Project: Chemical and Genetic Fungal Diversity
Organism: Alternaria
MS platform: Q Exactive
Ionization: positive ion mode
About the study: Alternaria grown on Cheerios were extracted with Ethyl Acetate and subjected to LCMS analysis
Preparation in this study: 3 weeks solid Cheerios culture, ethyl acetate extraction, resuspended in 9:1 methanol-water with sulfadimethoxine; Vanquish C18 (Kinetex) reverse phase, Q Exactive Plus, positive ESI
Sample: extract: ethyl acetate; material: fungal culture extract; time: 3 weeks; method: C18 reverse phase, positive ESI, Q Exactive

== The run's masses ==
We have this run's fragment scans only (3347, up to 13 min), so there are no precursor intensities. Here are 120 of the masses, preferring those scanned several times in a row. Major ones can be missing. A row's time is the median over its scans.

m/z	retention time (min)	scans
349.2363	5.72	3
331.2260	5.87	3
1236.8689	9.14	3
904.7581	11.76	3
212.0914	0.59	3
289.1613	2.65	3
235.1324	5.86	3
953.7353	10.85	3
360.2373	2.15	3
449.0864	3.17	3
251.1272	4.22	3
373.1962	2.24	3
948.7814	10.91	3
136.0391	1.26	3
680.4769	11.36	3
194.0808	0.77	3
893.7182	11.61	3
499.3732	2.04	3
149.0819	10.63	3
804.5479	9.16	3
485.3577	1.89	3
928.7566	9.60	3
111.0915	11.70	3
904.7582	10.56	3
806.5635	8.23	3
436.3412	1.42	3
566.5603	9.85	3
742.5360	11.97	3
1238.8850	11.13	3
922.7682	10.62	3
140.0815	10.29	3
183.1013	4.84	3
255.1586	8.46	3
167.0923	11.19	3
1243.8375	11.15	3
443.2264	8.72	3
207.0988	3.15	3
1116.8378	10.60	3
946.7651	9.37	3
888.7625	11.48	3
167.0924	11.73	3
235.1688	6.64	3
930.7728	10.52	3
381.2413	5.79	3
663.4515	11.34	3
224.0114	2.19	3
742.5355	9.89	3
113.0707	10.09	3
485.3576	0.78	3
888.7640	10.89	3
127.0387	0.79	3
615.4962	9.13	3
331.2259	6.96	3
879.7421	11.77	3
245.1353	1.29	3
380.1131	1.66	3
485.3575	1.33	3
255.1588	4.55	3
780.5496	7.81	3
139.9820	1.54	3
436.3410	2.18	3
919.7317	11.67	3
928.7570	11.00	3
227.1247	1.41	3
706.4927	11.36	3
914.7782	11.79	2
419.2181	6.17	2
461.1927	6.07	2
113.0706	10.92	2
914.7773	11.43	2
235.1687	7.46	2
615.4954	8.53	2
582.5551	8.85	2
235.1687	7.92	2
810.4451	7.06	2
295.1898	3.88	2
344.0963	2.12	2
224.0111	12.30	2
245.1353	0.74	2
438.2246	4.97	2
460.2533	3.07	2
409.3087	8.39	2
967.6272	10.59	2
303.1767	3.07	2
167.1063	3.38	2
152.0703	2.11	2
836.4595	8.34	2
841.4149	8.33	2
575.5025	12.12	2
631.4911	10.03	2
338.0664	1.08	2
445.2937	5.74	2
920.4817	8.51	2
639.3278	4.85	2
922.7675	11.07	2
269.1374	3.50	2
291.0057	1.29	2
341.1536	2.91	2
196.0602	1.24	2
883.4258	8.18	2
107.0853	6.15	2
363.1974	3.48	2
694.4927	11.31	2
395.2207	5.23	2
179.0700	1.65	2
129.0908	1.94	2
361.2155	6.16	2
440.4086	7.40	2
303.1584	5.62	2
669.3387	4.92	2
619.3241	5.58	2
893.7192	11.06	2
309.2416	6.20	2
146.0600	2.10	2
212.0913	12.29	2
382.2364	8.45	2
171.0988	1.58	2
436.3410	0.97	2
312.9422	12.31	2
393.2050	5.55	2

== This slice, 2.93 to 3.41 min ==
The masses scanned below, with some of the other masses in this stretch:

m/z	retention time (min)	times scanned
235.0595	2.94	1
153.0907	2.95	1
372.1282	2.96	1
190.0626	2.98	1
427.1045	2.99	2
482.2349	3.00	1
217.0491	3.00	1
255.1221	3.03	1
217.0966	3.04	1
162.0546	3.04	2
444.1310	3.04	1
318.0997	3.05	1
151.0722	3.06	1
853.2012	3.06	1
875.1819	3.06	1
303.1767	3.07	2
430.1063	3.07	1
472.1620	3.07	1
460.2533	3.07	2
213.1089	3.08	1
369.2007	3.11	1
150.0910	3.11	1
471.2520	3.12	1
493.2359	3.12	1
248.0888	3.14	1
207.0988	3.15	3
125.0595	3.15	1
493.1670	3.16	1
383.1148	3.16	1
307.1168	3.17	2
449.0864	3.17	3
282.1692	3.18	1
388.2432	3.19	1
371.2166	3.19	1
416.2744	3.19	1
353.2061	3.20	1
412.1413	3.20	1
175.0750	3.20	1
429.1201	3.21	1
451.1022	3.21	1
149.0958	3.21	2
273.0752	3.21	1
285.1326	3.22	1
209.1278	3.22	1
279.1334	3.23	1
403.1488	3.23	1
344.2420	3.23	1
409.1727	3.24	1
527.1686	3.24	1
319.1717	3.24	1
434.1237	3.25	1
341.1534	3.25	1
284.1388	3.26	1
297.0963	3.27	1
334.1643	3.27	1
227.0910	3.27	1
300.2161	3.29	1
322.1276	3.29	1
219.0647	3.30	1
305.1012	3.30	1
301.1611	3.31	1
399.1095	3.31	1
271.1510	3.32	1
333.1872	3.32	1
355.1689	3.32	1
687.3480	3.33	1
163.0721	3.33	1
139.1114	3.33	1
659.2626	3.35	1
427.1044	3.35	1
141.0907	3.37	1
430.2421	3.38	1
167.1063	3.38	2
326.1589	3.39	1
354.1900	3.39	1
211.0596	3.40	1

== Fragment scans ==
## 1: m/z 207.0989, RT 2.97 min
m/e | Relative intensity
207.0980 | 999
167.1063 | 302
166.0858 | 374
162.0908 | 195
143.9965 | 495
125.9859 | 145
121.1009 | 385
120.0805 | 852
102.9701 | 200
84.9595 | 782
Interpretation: Low-mass fragments fit 121.1009 C9H13+. No confident formula. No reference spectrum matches.

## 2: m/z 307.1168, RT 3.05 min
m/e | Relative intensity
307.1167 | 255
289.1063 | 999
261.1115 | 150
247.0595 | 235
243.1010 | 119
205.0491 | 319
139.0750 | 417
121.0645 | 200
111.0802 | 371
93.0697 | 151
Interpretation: Tentatively 12-oxocurvularin, CC1CCC(=O)CCC(=O)c2c(O)cc(O)cc2CC(=O)O1 or a related isomer (C16H18O6, [M+H]+). Confidence 0.52.
Ranked candidates for C16H18O6 [M+H]+:
- 12-oxocurvularin, CC1CCC(=O)CCC(=O)c2c(O)cc(O)cc2CC(=O)O1: 37%
- none of these: 63%
Annotated peaks:
- 93.0697: C7H9+
- 111.0802: C7H11O+
- 121.0645: C8H9O+
- 139.0750: C8H11O2+
- 205.0491: C11H9O4+
- 243.1010: C15H15O3+ loss of CH2O2 + H2O
- 247.0595: C13H11O5+ loss of C3H8O
- 261.1115: C15H17O4+ loss of CH2O2
- 289.1063: C16H17O5+ loss of H2O
- 307.1167: C16H19O6+ precursor

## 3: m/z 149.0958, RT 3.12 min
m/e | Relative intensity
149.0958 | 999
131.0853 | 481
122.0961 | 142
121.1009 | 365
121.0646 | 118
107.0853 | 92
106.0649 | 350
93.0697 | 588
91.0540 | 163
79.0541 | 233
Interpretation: The ion is C10H13O+. Confidence 1.00.
Annotated peaks:
- 79.0541: C6H7+ loss of C4H6O
- 91.0540: C7H7+ loss of C3H6O
- 93.0697: C7H9+ loss of C3H4O
- 107.0853: C8H11+ loss of C2H2O
- 121.0646: C8H9O+ loss of C2H4
- 121.1009: C9H13+ loss of CO
- 131.0853: C10H11+ loss of H2O
- 149.0958: C10H13O+ precursor

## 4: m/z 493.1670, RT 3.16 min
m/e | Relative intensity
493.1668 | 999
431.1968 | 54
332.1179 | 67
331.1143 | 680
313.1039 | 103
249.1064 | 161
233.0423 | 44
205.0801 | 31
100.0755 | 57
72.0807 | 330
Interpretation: Ion C22H30NaO11+, likely [M+Na]+ of C22H30O11; structure open. Confidence 0.98.
Annotated peaks:
- 233.0423: C10H10NaO5+
- 313.1039: C16H18NaO5+
- 331.1143: C16H20NaO6+
- 493.1668: C22H30NaO11+ precursor

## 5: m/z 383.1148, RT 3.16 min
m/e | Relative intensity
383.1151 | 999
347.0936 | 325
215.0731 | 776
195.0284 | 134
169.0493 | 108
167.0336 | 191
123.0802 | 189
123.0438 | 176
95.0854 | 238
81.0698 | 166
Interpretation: Ion C18H23O7S+, likely [M+H]+ of C18H22O7S; structure open. Confidence 0.99. Class: Macrolides and analogues.
Ranked candidates for C18H22O7S [M+H]+:
- CC1CCCC(SCC(=O)O)CC(=O)c2c(O)cc(O)cc2CC(=O)O1 (in silico): 9%
- CC1CC(C)OC(=O)c2c(O)cc(O)cc2CSCC(=O)C(=O)C(O)C1: 4%
- none of these: 87%
Annotated peaks:
- 81.0698: C6H9+
- 95.0854: C7H11+
- 123.0438: C7H7O2+
- 123.0802: C8H11O+
- 167.0336: C8H7O4+
- 169.0493: C8H9O4+
- 195.0284: C9H7O5+
- 215.0731: C10H15O3S+
- 347.0936: C18H19O5S+ loss of 2 H2O
- 383.1151: C18H23O7S+ precursor

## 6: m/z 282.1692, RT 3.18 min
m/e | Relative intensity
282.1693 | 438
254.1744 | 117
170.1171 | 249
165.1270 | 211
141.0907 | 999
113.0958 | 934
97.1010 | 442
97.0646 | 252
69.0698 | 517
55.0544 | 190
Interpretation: The ion is C15H24NO4+. Confidence 0.99.
Annotated peaks:
- 55.0544: C4H7+
- 69.0698: C5H9+
- 97.0646: C6H9O+
- 97.1010: C7H13+
- 113.0958: C7H13O+
- 141.0907: C8H13O2+
- 165.1270: C11H17O+
- 170.1171: C9H16NO2+
- 254.1744: C14H24NO3+ loss of CO
- 282.1693: C15H24NO4+ precursor

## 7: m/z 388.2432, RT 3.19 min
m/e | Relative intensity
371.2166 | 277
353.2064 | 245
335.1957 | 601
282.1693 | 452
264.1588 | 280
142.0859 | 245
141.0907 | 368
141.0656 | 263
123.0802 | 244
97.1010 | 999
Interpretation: Ion C18H34N3O6+, likely [M+NH4]+ of C18H30N2O6; structure open. Confidence 0.80.
Annotated peaks:
- 97.1010: C7H13+
- 123.0802: C8H11O+
- 141.0656: C6H9N2O2+
- 141.0907: C8H13O2+
- 142.0859: C7H12NO2+
- 264.1588: C15H22NO3+
- 282.1693: C15H24NO4+
- 335.1957: C18H27N2O4+ loss of 2 H2O + NH3
- 353.2064: C18H29N2O5+ loss of H2O + NH3
- 371.2166: C18H31N2O6+ loss of NH3

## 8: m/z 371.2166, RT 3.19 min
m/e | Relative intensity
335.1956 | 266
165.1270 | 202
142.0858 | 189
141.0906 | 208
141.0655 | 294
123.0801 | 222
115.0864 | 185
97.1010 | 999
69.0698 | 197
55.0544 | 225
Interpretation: Elutes with scan 7, and the two masses fit one molecule, C18H30N2O6, as [M+NH4]+ there and [M+H]+ here. That would make the ion C18H31N2O6+.
Annotated peaks:
- 55.0544: C4H7+
- 69.0698: C5H9+
- 97.1010: C7H13+
- 115.0864: C5H11N2O+
- 123.0801: C8H11O+
- 141.0655: C6H9N2O2+
- 141.0906: C8H13O2+
- 142.0858: C7H12NO2+
- 165.1270: C11H17O+
- 335.1956: C18H27N2O4+ loss of 2 H2O

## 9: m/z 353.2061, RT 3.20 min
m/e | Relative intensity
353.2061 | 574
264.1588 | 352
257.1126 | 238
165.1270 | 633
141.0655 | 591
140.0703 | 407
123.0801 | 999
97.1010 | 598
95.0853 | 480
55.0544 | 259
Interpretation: Appears at about the same time as scan 7, and the two masses fit one molecule, C18H30N2O6, as [M+NH4]+ there and [M+H-H2O]+ here. So this ion is probably C18H29N2O5+.
Annotated peaks:
- 55.0544: C4H7+
- 95.0853: C7H11+
- 97.1010: C7H13+
- 123.0801: C8H11O+
- 140.0703: C7H10NO2+
- 141.0655: C6H9N2O2+
- 165.1270: C11H17O+
- 257.1126: C11H17N2O5+ loss of C7H12
- 264.1588: C15H22NO3+ loss of C3H7NO2
- 353.2061: C18H29N2O5+ precursor

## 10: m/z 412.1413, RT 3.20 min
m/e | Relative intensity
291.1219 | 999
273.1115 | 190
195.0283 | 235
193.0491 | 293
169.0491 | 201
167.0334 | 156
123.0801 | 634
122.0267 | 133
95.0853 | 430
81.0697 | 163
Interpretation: Ion C19H26NO7S+, likely [M+H]+ of C19H25NO7S; structure open. Confidence 0.99. Class: Macrolides and analogues.
Ranked candidates for C19H25NO7S [M+H]+:
- CC1CCCC(SCC(N)C(=O)O)CC(=O)c2c(O)cc(O)cc2CC(=O)O1 (in silico): 22%
- none of these: 78%
Annotated peaks:
- 81.0697: C6H9+
- 95.0853: C7H11+
- 122.0267: C3H8NO2S+
- 123.0801: C8H11O+
- 167.0334: C8H7O4+
- 169.0491: C8H9O4+
- 193.0491: C10H9O4+
- 195.0283: C9H7O5+
- 273.1115: C16H17O4+
- 291.1219: C16H19O5+

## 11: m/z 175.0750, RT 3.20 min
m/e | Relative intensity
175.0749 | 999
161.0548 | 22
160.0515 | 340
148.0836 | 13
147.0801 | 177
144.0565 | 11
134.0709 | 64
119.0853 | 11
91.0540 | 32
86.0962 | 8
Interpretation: The ion is C11H11O2+. Confidence 1.00.
Annotated peaks:
- 91.0540: C7H7+ loss of C4H4O2
- 147.0801: C10H11O+ loss of CO
- 160.0515: C10H8O2+•
- 175.0749: C11H11O2+ precursor

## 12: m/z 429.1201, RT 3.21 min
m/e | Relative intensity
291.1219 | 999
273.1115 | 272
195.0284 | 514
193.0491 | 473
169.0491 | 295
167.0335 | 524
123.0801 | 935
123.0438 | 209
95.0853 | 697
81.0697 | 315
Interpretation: Ion C19H25O9S+, likely [M+H]+ of C19H24O9S; structure open. Confidence 0.98. Class: Macrolides and analogues.
Annotated peaks:
- 81.0697: C6H9+
- 95.0853: C7H11+
- 123.0438: C7H7O2+
- 123.0801: C8H11O+
- 167.0335: C8H7O4+
- 169.0491: C8H9O4+
- 193.0491: C10H9O4+
- 195.0284: C9H7O5+
- 273.1115: C16H17O4+
- 291.1219: C16H19O5+

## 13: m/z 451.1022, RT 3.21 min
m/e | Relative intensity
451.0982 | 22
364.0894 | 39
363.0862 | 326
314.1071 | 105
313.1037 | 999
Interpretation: Elutes with scan 12, and together they fit one molecule, C19H24O9S, as [M+H]+ there and [M+Na]+ here. So this ion is probably C19H24NaO9S+.
Annotated peaks:
- 313.1037: C16H18NaO5+
- 363.0862: C16H20NaO6S+ loss of C3H4O3
- 451.0982: C19H24NaO9S+ precursor

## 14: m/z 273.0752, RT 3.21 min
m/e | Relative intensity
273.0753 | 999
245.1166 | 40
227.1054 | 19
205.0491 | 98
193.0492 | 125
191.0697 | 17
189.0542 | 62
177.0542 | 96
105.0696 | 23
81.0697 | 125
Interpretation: Ion C15H13O5+, likely [M+H]+ of C15H12O5; structure open. Confidence 0.95.
Annotated peaks:
- 105.0696: C8H9+
- 177.0542: C10H9O3+ loss of C5H4O2
- 189.0542: C11H9O3+ loss of C4H4O2
- 191.0697: C11H11O3+ loss of C4H2O2
- 193.0492: C10H9O4+ loss of C5H4O
- 205.0491: C11H9O4+ loss of C4H4O
- 273.0753: C15H13O5+ precursor

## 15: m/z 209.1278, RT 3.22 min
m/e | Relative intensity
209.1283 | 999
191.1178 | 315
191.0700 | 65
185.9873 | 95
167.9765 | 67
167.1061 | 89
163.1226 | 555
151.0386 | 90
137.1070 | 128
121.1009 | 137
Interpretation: The ion is C11H17N2O2+. Confidence 0.98.
Annotated peaks:
- 121.1009: C9H13+ loss of C2H4N2O2
- 137.1070: C8H13N2+ loss of C3H4O2
- 163.1226: C10H15N2+ loss of CH2O2
- 167.1061: C10H15O2+ loss of CH2N2
- 191.1178: C11H15N2O+ loss of H2O
- 209.1283: C11H17N2O2+ precursor

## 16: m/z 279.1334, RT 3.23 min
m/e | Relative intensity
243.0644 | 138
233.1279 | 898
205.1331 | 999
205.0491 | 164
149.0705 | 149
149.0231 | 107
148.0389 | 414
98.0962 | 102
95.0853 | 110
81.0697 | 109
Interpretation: Tentative composition C14H19N2O4+. Confidence 0.69.
Annotated peaks:
- 81.0697: C6H9+
- 95.0853: C7H11+
- 98.0962: C6H12N+
- 148.0389: C8H6NO2+
- 149.0231: C8H5O3+
- 149.0705: C8H9N2O+
- 205.0491: C11H9O4+ loss of C3H10N2
- 205.1331: C12H17N2O+ loss of C2H2O3
- 233.1279: C13H17N2O2+ loss of CH2O2

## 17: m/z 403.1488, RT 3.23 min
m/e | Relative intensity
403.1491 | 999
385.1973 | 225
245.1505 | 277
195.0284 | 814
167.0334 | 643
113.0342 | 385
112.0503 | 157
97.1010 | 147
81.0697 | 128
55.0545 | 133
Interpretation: Ion C20H23N2O7+, likely [M+H]+ of C20H22N2O7; structure open. Confidence 0.91.
Annotated peaks:
- 55.0545: C4H7+
- 81.0697: C6H9+
- 97.1010: C7H13+
- 113.0342: C4H5N2O2+
- 167.0334: C8H7O4+
- 195.0284: C9H7O5+
- 403.1491: C20H23N2O7+ precursor

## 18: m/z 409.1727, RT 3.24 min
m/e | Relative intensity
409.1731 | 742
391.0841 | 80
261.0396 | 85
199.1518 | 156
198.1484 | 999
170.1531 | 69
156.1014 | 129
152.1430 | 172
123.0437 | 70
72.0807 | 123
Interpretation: Comes out with scan 7, and together they fit one molecule, C18H30N2O6, as [M+NH4]+ there and [M+K]+ here. So this ion is probably C18H30KN2O6+.
Annotated peaks:
- 72.0807: C4H10N+
- 123.0437: C7H7O2+
- 152.1430: C10H18N+
- 156.1014: C8H14NO2+
- 170.1531: C10H20NO+
- 198.1484: C11H20NO2+
- 409.1731: C18H30KN2O6+ precursor

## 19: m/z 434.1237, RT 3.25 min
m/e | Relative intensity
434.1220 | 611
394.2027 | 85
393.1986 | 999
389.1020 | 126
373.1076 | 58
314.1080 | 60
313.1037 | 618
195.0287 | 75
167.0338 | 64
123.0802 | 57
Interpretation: Appears at about the same time as scan 10, and the two masses fit one molecule, C19H25NO7S, as [M+H]+ there and [M+Na]+ here. So this ion is probably C19H25NNaO7S+.

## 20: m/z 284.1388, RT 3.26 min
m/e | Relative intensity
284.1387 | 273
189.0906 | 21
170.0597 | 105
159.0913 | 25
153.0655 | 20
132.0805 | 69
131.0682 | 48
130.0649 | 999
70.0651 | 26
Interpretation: Putatively cyclo(L-Trp-L-Pro) (C16H17N3O2, [M+H]+): C1(Cc2c[nH]c3ccccc23)NC(=O)C2CCCN2C1=O. Class: Carboxylic acids and derivatives.
Annotated peaks:
- 130.0649: C9H8N+ indolylmethyl (quinolinium)
- 132.0805: C9H10N+ (piece *Cc1c[nH]c2ccccc12)
- 153.0655: C7H9N2O2+ (piece *C1NC(=O)C2CCCN2C1=O)
- 159.0913: C10H11N2+ tryptophan immonium
- 170.0597: C11H8NO+
- 284.1387: C16H18N3O2+ precursor

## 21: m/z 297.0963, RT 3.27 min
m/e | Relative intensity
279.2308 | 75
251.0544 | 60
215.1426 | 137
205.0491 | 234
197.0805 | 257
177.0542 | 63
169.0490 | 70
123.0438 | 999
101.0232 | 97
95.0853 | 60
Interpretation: The ion is C14H17O7+. Confidence 0.99.
Annotated peaks:
- 95.0853: C7H11+
- 101.0232: C4H5O3+
- 123.0438: C7H7O2+
- 169.0490: C8H9O4+
- 177.0542: C10H9O3+
- 197.0805: C10H13O4+
- 205.0491: C11H9O4+ loss of C3H8O3
- 251.0544: C12H11O6+ loss of C2H6O

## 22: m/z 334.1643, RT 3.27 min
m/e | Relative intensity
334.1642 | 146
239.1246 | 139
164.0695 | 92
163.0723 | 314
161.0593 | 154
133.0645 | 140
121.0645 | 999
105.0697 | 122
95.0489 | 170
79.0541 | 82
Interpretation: The ion is C18H24NO5+. Confidence 1.00.
Annotated peaks:
- 79.0541: C6H7+
- 95.0489: C6H7O+
- 105.0697: C8H9+
- 121.0645: C8H9O+
- 133.0645: C9H9O+
- 161.0593: C10H9O2+
- 164.0695: C9H10NO2+
- 334.1642: C18H24NO5+ precursor

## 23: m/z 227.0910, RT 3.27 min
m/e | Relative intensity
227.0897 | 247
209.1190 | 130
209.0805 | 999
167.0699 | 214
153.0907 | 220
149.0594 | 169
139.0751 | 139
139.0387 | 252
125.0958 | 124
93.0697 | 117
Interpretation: Ion C11H15O5+, likely [M+H]+ of C11H14O5; structure open. Confidence 0.96. Class: Pyrans.
Annotated peaks:
- 93.0697: C7H9+
- 125.0958: C8H13O+
- 139.0387: C7H7O3+ loss of C4H8O2
- 139.0751: C8H11O2+ loss of C3H4O3
- 149.0594: C9H9O2+ loss of C2H6O3
- 153.0907: C9H13O2+ loss of C2H2O3
- 167.0699: C9H11O3+ loss of C2H4O2
- 209.0805: C11H13O4+ loss of H2O
- 227.0897: C11H15O5+ precursor

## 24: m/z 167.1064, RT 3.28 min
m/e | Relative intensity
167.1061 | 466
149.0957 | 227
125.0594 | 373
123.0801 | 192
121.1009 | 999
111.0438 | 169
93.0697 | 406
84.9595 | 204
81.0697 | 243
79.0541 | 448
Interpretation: The ion is C10H15O2+. Confidence 1.00.
Annotated peaks:
- 79.0541: C6H7+ loss of C4H8O2
- 81.0697: C6H9+ loss of C4H6O2
- 93.0697: C7H9+ loss of C3H6O2
- 111.0438: C6H7O2+ loss of C4H8
- 121.1009: C9H13+ loss of CH2O2
- 123.0801: C8H11O+ loss of C2H4O
- 125.0594: C7H9O2+ loss of C3H6
- 149.0957: C10H13O+ loss of H2O
- 167.1061: C10H15O2+ precursor

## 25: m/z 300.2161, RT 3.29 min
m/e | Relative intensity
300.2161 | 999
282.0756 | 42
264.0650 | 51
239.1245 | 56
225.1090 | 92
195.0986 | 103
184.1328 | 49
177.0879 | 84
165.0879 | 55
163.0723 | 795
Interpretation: Tentative composition C16H30NO4+. Another ion of the same compound would help confirm this.

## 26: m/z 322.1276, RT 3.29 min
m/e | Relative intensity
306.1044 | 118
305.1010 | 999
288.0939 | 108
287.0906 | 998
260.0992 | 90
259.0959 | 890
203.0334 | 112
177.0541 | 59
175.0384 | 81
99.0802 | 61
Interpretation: Ion C16H20NO6+, likely [M+NH4]+ of C16H16O6; structure open. Confidence 0.99.
Annotated peaks:
- 99.0802: C6H11O+
- 175.0384: C10H7O3+
- 177.0541: C10H9O3+
- 203.0334: C11H7O4+
- 259.0959: C15H15O4+ loss of CH5NO2
- 287.0906: C16H15O5+ loss of H2O + NH3
- 305.1010: C16H17O6+ loss of NH3

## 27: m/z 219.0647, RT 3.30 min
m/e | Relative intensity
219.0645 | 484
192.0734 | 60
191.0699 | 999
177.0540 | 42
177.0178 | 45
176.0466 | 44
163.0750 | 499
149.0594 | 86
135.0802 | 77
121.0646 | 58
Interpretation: The ion is C12H11O4+. Confidence 1.00.
Annotated peaks:
- 121.0646: C8H9O+ loss of C4H2O3
- 135.0802: C9H11O+ loss of C3O3
- 149.0594: C9H9O2+ loss of C3H2O2
- 163.0750: C10H11O2+ loss of C2O2
- 177.0178: C9H5O4+ loss of C3H6
- 177.0540: C10H9O3+ loss of C2H2O
- 191.0699: C11H11O3+ loss of CO
- 219.0645: C12H11O4+ precursor

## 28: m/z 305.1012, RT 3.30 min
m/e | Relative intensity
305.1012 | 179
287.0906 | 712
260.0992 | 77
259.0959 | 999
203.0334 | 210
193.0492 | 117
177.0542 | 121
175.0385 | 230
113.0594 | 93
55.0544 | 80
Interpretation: Elutes with scan 26, and together they fit one molecule, C16H16O6, as [M+NH4]+ there and [M+H]+ here. That would make the ion C16H17O6+.
Annotated peaks:
- 55.0544: C4H7+
- 113.0594: C6H9O2+
- 175.0385: C10H7O3+
- 177.0542: C10H9O3+
- 193.0492: C10H9O4+
- 203.0334: C11H7O4+
- 259.0959: C15H15O4+ loss of CH2O2
- 287.0906: C16H15O5+ loss of H2O
- 305.1012: C16H17O6+ precursor

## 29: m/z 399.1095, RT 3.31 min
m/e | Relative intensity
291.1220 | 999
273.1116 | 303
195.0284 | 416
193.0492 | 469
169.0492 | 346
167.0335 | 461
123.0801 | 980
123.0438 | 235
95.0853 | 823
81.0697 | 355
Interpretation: Ion C18H23O8S+, likely [M+H]+ of C18H22O8S; structure open. Confidence 0.97. Class: Macrolides and analogues.
Ranked candidates for C18H22O8S [M+H]+:
- CC1CCCC(S(=O)CC(=O)O)CC(=O)c2c(O)cc(O)cc2CC(=O)O1 (in silico): 11%
- CC1CCCC(SC(O)C(=O)O)CC(=O)c2c(O)cc(O)cc2CC(=O)O1 (in silico): 4%
- none of these: 85%
Annotated peaks:
- 81.0697: C6H9+
- 95.0853: C7H11+
- 123.0438: C7H7O2+
- 123.0801: C8H11O+
- 167.0335: C8H7O4+
- 169.0492: C8H9O4+
- 193.0492: C10H9O4+
- 195.0284: C9H7O5+
- 273.1116: C16H17O4+
- 291.1220: C16H19O5+

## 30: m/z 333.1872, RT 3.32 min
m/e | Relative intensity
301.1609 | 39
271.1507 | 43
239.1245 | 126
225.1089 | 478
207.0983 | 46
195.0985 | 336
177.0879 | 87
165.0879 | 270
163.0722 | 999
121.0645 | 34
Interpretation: Ion C12H25N6O5+, likely [M+H]+ of C12H24N6O5; structure open. Confidence 0.98.
Ranked candidates for C12H24N6O5 [M+H]+:
- COCN(COC)c1nc(NCO)nc(N(COC)COC)n1: 47%
- COCNc1nc(N(CO)COC)nc(N(COC)COC)n1: 30%
- none of these: 23%
Annotated peaks:
- 163.0722: C6H7N6+
- 165.0879: C6H9N6+
- 177.0879: C7H9N6+
- 239.1245: C9H15N6O2+
- 271.1507: C10H19N6O3+ loss of C2H6O2

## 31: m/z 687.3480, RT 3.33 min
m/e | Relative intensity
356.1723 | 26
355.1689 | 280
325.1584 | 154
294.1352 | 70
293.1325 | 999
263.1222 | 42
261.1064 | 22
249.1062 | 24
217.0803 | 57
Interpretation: Comes out with scan 30, and the two masses fit one molecule, C12H24N6O5, as [M+H]+ there and [2M+Na]+ here. That would make the ion C24H48N12NaO10+.
Annotated peaks:
- 217.0803: C7H10N6NaO+
- 263.1222: C9H16N6NaO2+

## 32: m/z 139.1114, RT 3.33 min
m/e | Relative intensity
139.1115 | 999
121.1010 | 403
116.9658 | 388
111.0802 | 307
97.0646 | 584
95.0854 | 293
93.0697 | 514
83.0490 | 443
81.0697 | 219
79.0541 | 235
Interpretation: The ion is C9H15O+. Confidence 0.99.
Annotated peaks:
- 79.0541: C6H7+ loss of C3H8O
- 81.0697: C6H9+ loss of C3H6O
- 83.0490: C5H7O+ loss of C4H8
- 93.0697: C7H9+ loss of C2H6O
- 95.0854: C7H11+ loss of C2H4O
- 97.0646: C6H9O+ loss of C3H6
- 111.0802: C7H11O+ loss of C2H4
- 121.1010: C9H13+ loss of H2O
- 139.1115: C9H15O+ precursor

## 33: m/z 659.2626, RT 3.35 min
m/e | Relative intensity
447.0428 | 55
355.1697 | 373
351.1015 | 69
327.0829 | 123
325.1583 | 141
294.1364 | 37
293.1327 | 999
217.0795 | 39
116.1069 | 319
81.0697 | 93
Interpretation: Low-mass fragments fit 116.1069 C6H14NO+, 81.0697 C6H9+. No confident formula. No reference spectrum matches.

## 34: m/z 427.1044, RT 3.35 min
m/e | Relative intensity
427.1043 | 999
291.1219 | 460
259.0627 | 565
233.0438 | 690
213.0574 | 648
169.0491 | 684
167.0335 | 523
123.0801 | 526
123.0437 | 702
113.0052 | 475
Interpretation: The ion is C19H23O9S+. Confidence 0.99.
Annotated peaks:
- 113.0052: C5H5OS+
- 123.0437: C7H7O2+
- 123.0801: C8H11O+
- 167.0335: C8H7O4+
- 169.0491: C8H9O4+
- 213.0574: C10H13O3S+
- 233.0438: C12H9O5+
- 259.0627: C11H15O5S+
- 291.1219: C16H19O5+
- 427.1043: C19H23O9S+ precursor

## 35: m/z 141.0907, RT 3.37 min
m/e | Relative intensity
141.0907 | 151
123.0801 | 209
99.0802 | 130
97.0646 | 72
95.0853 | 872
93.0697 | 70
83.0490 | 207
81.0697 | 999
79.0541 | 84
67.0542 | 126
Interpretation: The ion is C8H13O2+. Confidence 1.00.
Annotated peaks:
- 67.0542: C5H7+ loss of C3H6O2
- 79.0541: C6H7+ loss of C2H6O2
- 81.0697: C6H9+ loss of C2H4O2
- 83.0490: C5H7O+ loss of C3H6O
- 93.0697: C7H9+ loss of CH4O2
- 95.0853: C7H11+ loss of CH2O2
- 97.0646: C6H9O+ loss of C2H4O
- 99.0802: C6H11O+ loss of C2H2O
- 123.0801: C8H11O+ loss of H2O
- 141.0907: C8H13O2+ precursor

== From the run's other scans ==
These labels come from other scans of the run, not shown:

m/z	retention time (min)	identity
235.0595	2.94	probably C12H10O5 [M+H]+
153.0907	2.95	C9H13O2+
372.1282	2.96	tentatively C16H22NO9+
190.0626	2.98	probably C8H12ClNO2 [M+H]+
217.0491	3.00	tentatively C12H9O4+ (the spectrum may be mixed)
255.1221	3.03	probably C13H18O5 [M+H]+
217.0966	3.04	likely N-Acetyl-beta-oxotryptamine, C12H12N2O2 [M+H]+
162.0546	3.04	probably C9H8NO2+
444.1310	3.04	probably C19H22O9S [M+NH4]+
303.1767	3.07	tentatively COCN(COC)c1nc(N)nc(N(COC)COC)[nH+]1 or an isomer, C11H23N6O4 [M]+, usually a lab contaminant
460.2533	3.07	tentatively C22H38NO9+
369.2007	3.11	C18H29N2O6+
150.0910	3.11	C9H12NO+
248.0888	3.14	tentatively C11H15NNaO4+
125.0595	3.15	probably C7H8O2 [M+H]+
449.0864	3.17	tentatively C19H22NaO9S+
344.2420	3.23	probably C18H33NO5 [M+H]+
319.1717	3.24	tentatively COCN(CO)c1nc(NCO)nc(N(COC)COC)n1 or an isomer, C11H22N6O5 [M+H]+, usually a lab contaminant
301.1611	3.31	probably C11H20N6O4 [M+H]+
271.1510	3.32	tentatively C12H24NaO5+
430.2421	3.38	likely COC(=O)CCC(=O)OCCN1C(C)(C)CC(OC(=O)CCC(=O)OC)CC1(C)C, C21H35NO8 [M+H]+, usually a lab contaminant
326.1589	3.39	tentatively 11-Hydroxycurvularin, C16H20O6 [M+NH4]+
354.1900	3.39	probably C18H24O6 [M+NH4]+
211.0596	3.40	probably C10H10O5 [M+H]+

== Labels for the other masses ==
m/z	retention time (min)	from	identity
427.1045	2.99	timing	probably [M+H]+ of the molecule that gives 444.1310 (C19H22O9S)
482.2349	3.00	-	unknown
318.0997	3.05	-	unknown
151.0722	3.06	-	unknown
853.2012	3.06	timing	probably [2M+H]+ of the molecule that gives 444.1310 (C19H22O9S)
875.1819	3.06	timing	probably [2M+Na]+ of the molecule that gives 444.1310 (C19H22O9S)
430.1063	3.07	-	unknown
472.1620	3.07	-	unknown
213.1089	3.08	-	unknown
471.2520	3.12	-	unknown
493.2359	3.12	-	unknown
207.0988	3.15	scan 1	unknown
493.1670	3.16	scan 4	probably C22H30O11 [M+Na]+
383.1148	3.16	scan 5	probably C18H22O7S [M+H]+
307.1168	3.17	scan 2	tentatively 12-oxocurvularin or an isomer, C16H18O6 [M+H]+
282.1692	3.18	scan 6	C15H24NO4+
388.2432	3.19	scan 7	probably C18H30N2O6 [M+NH4]+
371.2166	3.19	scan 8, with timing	probably [M+H]+ of the molecule that gives 388.2432 (C18H30N2O6)
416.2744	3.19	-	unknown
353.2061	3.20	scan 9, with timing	probably [M+H-H2O]+ of the molecule that gives 388.2432 (C18H30N2O6)
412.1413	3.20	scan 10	probably C19H25NO7S [M+H]+
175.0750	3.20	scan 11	C11H11O2+
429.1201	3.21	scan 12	probably C19H24O9S [M+H]+
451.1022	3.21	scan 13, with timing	probably [M+Na]+ of the molecule that gives 429.1201 (C19H24O9S)
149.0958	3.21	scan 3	C10H13O+
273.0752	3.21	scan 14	probably C15H12O5 [M+H]+
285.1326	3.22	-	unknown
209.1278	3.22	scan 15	C11H17N2O2+
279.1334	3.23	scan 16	tentatively C14H19N2O4+
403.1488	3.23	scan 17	probably C20H22N2O7 [M+H]+
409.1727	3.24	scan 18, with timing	probably [M+K]+ of the molecule that gives 388.2432 (C18H30N2O6)
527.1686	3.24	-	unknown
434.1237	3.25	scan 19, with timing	probably [M+Na]+ of the molecule that gives 412.1413 (C19H25NO7S)
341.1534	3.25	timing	probably [M+Na]+ of the molecule that gives 319.1717 (tentatively COCN(CO)c1nc(NCO)nc(N(COC)COC)n1 or an isomer), usually a lab contaminant
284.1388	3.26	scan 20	putatively cyclo(L-Trp-L-Pro), C16H17N3O2 [M+H]+
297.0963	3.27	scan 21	C14H17O7+
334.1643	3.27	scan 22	C18H24NO5+
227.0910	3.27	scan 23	probably C11H14O5 [M+H]+
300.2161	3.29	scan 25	tentatively C16H30NO4+
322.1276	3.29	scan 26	probably C16H16O6 [M+NH4]+
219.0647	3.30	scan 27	C12H11O4+
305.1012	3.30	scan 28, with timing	probably [M+H]+ of the molecule that gives 322.1276 (C16H16O6)
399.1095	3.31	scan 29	probably C18H22O8S [M+H]+
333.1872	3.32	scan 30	probably C12H24N6O5 [M+H]+
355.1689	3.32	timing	probably [M+Na]+ of the molecule that gives 333.1872 (C12H24N6O5)
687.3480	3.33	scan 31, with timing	probably [2M+Na]+ of the molecule that gives 333.1872 (C12H24N6O5)
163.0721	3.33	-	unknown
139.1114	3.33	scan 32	C9H15O+
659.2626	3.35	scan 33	unknown
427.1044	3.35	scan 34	C19H23O9S+
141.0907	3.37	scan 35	C8H13O2+
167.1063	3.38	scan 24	C10H15O2+

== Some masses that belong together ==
- At 3.04 min, 4 masses probably come from one molecule, C19H22O9S: 444.1310 [M+NH4]+, 427.1045 [M+H]+, 853.2012 [2M+H]+ and 875.1819 [2M+Na]+.
- At 3.19 min, 4 masses probably come from one molecule, C18H30N2O6: 388.2432 [M+NH4]+, 371.2166 [M+H]+, 409.1727 [M+K]+ and 353.2061 [M+H-H2O]+.
- At 3.20 min, 2 masses probably come from one molecule, C19H25NO7S: 412.1413 [M+H]+ and 434.1237 [M+Na]+.
- At 3.21 min, 2 masses probably come from one molecule, C19H24O9S: 429.1201 [M+H]+ and 451.1022 [M+Na]+.
- At 3.24 min, 2 masses probably come from one molecule, tentatively COCN(CO)c1nc(NCO)nc(N(COC)COC)n1 or an isomer (C11H22N6O5), usually a lab contaminant: 319.1717 [M+H]+ and 341.1534 [M+Na]+.
- At 3.29 min, 2 masses probably come from one molecule, C16H16O6: 322.1276 [M+NH4]+ and 305.1012 [M+H]+.
- At 3.32 min, 3 masses probably come from one molecule, C12H24N6O5: 333.1872 [M+H]+, 355.1689 [M+Na]+ and 687.3480 [2M+Na]+.